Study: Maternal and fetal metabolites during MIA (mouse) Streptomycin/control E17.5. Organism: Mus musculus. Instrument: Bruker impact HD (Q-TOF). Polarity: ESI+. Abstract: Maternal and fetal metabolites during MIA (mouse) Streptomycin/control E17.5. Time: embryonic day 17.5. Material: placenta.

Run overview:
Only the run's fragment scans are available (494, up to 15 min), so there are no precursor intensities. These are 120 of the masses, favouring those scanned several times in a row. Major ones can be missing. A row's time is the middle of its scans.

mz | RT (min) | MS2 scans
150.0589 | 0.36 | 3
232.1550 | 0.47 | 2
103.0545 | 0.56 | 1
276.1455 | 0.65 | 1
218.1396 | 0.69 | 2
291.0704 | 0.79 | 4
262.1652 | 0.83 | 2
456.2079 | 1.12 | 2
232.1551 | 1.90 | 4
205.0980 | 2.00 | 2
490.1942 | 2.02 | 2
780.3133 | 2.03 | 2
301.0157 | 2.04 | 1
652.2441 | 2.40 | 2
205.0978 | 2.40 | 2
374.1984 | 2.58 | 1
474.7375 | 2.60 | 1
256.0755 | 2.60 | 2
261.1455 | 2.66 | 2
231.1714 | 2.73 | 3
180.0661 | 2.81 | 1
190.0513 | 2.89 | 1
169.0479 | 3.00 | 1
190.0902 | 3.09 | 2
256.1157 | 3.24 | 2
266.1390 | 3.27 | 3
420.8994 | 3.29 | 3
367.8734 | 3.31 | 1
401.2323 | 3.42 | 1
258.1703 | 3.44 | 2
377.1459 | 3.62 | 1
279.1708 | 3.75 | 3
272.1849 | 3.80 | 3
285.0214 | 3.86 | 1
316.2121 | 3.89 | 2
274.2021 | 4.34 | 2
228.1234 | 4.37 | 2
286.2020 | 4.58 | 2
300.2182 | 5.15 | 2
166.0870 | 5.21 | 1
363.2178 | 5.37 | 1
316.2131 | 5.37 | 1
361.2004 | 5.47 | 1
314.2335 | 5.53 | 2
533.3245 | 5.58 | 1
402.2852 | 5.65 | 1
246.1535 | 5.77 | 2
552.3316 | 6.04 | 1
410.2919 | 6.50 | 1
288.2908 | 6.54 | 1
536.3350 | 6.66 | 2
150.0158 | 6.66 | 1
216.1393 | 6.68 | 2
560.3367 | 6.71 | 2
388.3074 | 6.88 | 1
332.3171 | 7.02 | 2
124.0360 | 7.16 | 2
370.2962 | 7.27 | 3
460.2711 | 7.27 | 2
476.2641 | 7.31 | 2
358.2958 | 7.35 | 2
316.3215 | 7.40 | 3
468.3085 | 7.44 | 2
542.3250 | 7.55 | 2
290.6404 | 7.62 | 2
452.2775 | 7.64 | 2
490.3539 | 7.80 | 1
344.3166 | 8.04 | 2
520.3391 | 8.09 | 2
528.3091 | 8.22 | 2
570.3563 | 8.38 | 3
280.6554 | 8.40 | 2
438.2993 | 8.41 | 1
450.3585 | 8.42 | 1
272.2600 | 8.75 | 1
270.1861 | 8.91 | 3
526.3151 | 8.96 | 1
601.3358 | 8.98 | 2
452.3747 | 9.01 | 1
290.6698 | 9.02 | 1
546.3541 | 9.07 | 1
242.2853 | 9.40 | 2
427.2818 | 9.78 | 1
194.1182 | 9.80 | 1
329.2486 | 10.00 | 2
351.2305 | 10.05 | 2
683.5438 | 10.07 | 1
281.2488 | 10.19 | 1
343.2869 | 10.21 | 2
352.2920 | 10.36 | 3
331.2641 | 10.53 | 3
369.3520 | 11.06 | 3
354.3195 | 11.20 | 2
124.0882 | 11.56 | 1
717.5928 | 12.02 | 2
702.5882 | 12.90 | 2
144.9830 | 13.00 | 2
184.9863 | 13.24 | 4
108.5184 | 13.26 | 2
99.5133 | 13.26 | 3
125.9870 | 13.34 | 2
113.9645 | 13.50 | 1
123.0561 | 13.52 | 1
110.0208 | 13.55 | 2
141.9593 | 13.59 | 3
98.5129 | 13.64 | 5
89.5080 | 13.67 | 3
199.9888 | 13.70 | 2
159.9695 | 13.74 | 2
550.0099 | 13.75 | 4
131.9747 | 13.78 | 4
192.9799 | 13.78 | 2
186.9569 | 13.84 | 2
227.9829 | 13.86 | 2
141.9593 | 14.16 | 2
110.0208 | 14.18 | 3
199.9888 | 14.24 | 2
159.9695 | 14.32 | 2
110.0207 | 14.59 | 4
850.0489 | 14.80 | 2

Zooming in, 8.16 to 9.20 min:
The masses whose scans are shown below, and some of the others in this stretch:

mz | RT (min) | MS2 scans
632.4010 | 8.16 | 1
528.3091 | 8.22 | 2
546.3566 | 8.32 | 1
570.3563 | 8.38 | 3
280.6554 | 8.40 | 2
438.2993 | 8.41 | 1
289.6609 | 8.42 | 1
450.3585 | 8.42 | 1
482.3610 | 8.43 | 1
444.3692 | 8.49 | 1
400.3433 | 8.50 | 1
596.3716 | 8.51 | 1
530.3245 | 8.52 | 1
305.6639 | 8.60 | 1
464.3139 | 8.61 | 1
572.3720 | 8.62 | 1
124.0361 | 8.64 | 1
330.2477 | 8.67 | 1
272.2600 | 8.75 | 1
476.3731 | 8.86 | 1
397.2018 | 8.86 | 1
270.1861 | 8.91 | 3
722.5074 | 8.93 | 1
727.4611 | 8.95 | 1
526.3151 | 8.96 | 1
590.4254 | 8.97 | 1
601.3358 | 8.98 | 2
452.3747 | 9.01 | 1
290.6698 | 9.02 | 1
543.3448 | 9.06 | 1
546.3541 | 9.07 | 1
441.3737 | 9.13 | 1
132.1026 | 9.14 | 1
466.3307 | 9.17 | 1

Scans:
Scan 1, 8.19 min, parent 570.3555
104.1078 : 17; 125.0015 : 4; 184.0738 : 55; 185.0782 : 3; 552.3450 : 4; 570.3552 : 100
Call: Lipid: LPC 22:5 (C30H52NO7P, [M+H]+).
Assigned peaks: m/z 570.3552 precursor; m/z 552.3450 C30H51NO6P+ (H2O lost); m/z 184.0738 C5H15NO4P+; m/z 125.0015 C2H6O4P+; m/z 104.1078 C5H14NO+

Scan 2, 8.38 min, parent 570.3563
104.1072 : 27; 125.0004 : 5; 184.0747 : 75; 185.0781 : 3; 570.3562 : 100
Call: lysophosphatidylcholine; LPC 22:5; C30H52NO7P; [M+H]+.
Assigned peaks: m/z 570.3562 precursor; m/z 184.0747 C5H15NO4P+; m/z 125.0004 C2H6O4P+; m/z 104.1072 C5H14NO+

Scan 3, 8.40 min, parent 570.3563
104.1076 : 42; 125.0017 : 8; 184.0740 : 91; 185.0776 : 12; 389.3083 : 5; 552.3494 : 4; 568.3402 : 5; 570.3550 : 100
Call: Fragments are those of a lysophosphatidylcholine. Mass fits LPC 22:5, C30H52NO7P, as [M+H]+.
Assigned peaks: m/z 570.3550 precursor; m/z 552.3494 C30H51NO6P+ (H2O lost); m/z 389.3083 C25H41O3+; m/z 184.0740 C5H15NO4P+; m/z 125.0017 C2H6O4P+; m/z 104.1076 C5H14NO+

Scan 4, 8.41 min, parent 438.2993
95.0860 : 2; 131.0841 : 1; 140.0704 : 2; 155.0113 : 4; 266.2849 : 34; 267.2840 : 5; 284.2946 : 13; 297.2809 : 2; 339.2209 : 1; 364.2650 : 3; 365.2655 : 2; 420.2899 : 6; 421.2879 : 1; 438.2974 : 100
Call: Likely formula C21H44NO6P ([M+H]+, ion C21H45NO6P+).
Assigned peaks: m/z 438.2974 precursor; m/z 420.2899 C21H43NO5P+ (H2O lost); m/z 364.2650 C18H39NO4P+ (C3H6O2 lost); m/z 297.2809 C19H37O2+; m/z 284.2946 C18H38NO+; m/z 266.2849 C18H36N+; m/z 155.0113 C3H8O5P+; m/z 140.0704 C7H10NO2+; m/z 95.0860 C7H11+

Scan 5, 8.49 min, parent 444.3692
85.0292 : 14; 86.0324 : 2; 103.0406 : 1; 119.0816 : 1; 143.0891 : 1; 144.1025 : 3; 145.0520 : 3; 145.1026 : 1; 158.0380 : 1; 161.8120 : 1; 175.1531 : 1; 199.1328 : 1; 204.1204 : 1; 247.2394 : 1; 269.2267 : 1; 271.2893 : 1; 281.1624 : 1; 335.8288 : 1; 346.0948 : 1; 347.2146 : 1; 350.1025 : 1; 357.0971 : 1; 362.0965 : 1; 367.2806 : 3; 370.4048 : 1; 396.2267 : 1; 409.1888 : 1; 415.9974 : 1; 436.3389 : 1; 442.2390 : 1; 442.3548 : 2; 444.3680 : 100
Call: Level 3: CAR 18:0;O | C25H49NO5 | [M+H]+. The places of the oxygens and of any double bond are not determined.
Assigned peaks: m/z 444.3680 precursor; m/z 199.1328 C11H19O3+; m/z 145.1026 C11H13+; m/z 144.1025 C7H14NO2+; m/z 103.0406 C4H7O3+; m/z 85.0292 C4H5O2+

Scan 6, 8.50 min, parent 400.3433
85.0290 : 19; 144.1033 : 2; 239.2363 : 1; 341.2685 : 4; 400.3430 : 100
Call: acylcarnitine; CAR 16:0; C23H45NO4; [M+H]+.
Assigned peaks: m/z 400.3430 precursor; m/z 341.2685 C20H37O4+ (C3H9N lost); m/z 239.2363 C16H31O+; m/z 144.1033 C7H14NO2+; m/z 85.0290 C4H5O2+

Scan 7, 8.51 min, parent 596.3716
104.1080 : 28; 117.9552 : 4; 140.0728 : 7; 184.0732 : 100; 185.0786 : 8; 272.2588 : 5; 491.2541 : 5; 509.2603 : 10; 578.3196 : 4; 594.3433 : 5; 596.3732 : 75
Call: Likely formula C32H54NO7P ([M+H]+, ion C32H55NO7P+). Class: Glycerophospholipids.
Assigned peaks: m/z 596.3732 precursor; m/z 272.2588 C16H34NO2+; m/z 184.0732 C5H15NO4P+; m/z 104.1080 C5H14NO+

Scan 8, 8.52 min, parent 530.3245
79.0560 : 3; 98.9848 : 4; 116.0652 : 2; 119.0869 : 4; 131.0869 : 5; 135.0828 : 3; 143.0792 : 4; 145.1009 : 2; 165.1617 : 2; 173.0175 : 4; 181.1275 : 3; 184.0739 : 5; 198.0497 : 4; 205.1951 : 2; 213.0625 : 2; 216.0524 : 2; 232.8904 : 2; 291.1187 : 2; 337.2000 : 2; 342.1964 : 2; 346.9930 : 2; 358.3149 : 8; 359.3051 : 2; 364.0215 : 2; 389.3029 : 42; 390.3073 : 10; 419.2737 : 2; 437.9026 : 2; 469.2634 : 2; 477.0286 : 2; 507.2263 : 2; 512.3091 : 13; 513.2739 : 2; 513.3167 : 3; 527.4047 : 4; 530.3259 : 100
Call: Tentative composition C27H49NO7P+.

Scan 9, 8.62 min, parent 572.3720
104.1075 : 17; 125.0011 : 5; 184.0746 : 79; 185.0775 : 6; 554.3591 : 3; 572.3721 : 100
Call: Fragments are those of a lysophosphatidylcholine. Mass fits LPC 22:4, C30H54NO7P, as [M+H]+.
Assigned peaks: m/z 572.3721 precursor; m/z 554.3591 C30H53NO6P+ (H2O lost); m/z 184.0746 C5H15NO4P+; m/z 125.0011 C2H6O4P+; m/z 104.1075 C5H14NO+

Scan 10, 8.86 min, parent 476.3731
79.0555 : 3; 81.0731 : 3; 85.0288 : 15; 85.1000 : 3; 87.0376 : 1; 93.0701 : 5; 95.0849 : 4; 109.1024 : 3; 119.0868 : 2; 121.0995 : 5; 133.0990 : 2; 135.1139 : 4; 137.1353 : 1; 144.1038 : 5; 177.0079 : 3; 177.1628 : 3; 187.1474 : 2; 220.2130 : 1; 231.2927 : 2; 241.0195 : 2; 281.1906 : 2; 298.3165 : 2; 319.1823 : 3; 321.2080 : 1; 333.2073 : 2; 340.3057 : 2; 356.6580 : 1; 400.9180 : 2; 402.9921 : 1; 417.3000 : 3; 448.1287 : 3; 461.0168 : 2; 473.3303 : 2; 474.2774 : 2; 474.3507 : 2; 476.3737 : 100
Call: Level 3: CAR 22:4 | C29H49NO4 | [M+H]+. The chain is known only by its carbons and double bonds.
Assigned peaks: m/z 476.3737 precursor; m/z 417.3000 C26H41O4+ (C3H9N lost); m/z 333.2073 C20H29O4+; m/z 321.2080 C19H29O4+; m/z 144.1038 C7H14NO2+; m/z 119.0868 C9H11+; m/z 109.1024 C8H13+; m/z 95.0849 C7H11+; m/z 93.0701 C7H9+; m/z 85.0288 C4H5O2+; m/z 79.0555 C6H7+

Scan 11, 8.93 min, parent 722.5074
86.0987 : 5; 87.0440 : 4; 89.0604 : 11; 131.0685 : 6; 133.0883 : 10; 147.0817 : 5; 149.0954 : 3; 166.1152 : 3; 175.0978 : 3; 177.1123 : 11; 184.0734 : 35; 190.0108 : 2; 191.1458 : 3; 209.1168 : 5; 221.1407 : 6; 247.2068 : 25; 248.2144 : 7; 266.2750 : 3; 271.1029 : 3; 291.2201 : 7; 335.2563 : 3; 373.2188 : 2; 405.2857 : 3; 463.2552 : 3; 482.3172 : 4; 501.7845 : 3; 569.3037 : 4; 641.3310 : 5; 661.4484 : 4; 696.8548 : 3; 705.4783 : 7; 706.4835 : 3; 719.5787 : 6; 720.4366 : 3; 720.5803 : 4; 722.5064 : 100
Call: Losses from the precursor: NH3 to 705.4783. By mass alone: 89.0604 C4H9O2+, 87.0440 C4H7O2+. Commonly read as 89.0604 (polyethylene glycol unit), though other structures fit.

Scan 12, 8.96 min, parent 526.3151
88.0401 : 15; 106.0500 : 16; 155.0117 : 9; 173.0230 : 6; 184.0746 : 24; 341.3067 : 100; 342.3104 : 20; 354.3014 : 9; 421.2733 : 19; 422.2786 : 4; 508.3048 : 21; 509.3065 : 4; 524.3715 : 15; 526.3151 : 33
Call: Lipid LPS 18:0 (C24H48NO9P, [M+H]+); chains and positions are not fixed.
Assigned peaks: m/z 508.3048 C24H47NO8P+ (H2O lost); m/z 421.2733 C21H42O6P+; m/z 354.3014 C21H40NO3+; m/z 341.3067 C21H41O3+; m/z 184.0746 C5H15NO4P+; m/z 155.0117 C3H8O5P+; m/z 106.0500 C3H8NO3+; m/z 88.0401 C3H6NO2+

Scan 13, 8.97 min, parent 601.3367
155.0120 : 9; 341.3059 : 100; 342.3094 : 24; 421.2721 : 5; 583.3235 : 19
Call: Lipid LPI 18:0 (C27H53O12P, [M+H]+); chains and positions are not fixed.
Assigned peaks: m/z 583.3235 C27H52O11P+ (H2O lost); m/z 421.2721 C21H42O6P+; m/z 341.3059 C21H41O3+; m/z 155.0120 C3H8O5P+

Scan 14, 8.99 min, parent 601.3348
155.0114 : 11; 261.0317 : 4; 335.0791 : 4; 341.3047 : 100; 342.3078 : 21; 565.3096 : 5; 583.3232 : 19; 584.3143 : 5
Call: Lipid LPI 18:0 (C27H53O12P, [M+H]+); chains and positions are not fixed.
Assigned peaks: m/z 583.3232 C27H52O11P+ (H2O lost); m/z 341.3047 C21H41O3+; m/z 261.0317 C13H10O4P+; m/z 155.0114 C3H8O5P+

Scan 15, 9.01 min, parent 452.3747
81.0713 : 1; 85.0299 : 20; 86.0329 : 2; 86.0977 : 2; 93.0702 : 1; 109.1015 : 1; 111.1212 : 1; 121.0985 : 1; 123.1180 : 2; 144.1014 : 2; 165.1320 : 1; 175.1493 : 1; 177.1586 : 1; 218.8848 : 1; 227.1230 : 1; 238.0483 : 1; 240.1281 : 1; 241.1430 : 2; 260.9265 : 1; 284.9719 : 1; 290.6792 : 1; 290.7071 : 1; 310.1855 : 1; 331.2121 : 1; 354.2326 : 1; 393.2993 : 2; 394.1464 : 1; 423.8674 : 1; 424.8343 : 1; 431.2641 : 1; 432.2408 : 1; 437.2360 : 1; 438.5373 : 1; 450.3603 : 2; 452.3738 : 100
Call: [M+H]+ of CAR 20:2, C27H49NO4 (rule-based lipid annotation). The chain is known only by its carbons and double bonds.
Assigned peaks: m/z 452.3738 precursor; m/z 393.2993 C24H41O4+ (C3H9N lost); m/z 241.1430 C13H21O4+; m/z 175.1493 C13H19+; m/z 144.1014 C7H14NO2+; m/z 123.1180 C9H15+; m/z 109.1015 C8H13+; m/z 93.0702 C7H9+; m/z 86.0977 C5H12N+; m/z 85.0299 C4H5O2+; m/z 81.0713 C6H9+

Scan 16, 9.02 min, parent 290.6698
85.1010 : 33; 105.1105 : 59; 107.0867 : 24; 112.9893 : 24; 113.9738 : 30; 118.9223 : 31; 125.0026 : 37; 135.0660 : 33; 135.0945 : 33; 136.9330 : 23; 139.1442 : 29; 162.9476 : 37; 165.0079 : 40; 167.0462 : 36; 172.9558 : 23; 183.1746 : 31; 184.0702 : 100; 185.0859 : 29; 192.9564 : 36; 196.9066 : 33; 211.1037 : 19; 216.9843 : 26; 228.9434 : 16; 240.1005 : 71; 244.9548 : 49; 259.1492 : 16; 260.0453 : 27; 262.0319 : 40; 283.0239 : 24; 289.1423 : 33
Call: By mass alone: 85.1010 C6H13+.

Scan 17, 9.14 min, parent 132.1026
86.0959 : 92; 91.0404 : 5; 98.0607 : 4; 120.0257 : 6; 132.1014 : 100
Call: Likely formula C6H13NO2 ([M+H]+, ion C6H14NO2+).
Ranked candidates for C6H13NO2 [M+H]+: Isoleucine, CCC(C)C(N)C(=O)O: 27%; Leucine, CC(C)CC(N)C(=O)O: 5%; none of these: 68%
Assigned peaks: m/z 132.1014 precursor; m/z 98.0607 C5H8NO+; m/z 86.0959 C5H12N+ (CH2O2 lost)

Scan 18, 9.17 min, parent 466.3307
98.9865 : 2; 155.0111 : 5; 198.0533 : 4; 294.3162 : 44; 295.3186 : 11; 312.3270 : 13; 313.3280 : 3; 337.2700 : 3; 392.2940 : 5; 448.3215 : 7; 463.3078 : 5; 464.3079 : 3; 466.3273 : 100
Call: Likely formula C23H48NO6P ([M+H]+, ion C23H49NO6P+).
Ranked candidates for C23H48NO6P [M+H]+: CCCCCCCCC=CCCCCCCCCNCCOP(=O)(O)OCC(O)CO (in silico): 9%; none of these: 91%
Assigned peaks: m/z 466.3273 precursor; m/z 448.3215 C23H47NO5P+ (H2O lost); m/z 392.2940 C20H43NO4P+ (C3H6O2 lost); m/z 312.3270 C20H42NO+; m/z 294.3162 C20H40N+; m/z 198.0533 C5H13NO5P+; m/z 155.0111 C3H8O5P+

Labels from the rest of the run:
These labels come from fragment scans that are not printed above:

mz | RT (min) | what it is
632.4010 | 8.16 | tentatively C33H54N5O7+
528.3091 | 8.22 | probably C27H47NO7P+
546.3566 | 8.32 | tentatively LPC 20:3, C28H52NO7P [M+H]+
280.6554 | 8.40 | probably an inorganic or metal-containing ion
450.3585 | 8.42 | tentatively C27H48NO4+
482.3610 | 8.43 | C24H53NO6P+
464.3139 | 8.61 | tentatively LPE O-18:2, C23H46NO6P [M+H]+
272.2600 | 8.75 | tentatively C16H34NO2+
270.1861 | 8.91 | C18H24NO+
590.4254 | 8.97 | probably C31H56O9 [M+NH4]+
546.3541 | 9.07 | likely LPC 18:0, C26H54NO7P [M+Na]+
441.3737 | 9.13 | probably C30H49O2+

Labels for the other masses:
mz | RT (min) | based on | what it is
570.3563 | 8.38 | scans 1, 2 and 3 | LPC 22:5, C30H52NO7P [M+H]+
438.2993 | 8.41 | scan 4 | probably C21H44NO6P [M+H]+
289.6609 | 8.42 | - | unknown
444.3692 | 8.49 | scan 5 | CAR 18:0;O, C25H49NO5 [M+H]+
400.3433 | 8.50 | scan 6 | CAR 16:0, C23H45NO4 [M+H]+
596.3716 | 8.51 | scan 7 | probably C32H54NO7P [M+H]+
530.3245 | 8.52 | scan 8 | tentatively C27H49NO7P+
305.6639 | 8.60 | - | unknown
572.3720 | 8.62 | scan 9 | LPC 22:4, C30H54NO7P [M+H]+
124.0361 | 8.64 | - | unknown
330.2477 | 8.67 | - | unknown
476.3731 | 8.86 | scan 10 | CAR 22:4, C29H49NO4 [M+H]+
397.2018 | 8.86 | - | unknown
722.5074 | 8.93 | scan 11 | unknown
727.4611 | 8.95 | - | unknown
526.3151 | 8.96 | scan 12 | LPS 18:0, C24H48NO9P [M+H]+
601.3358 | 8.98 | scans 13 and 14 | LPI 18:0, C27H53O12P [M+H]+
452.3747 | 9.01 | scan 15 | CAR 20:2, C27H49NO4 [M+H]+
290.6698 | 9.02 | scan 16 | unknown
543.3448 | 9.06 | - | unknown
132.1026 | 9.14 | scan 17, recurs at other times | probably C6H13NO2 [M+H]+ (perhaps background, or a peak's tail)
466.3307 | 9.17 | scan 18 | probably C23H48NO6P [M+H]+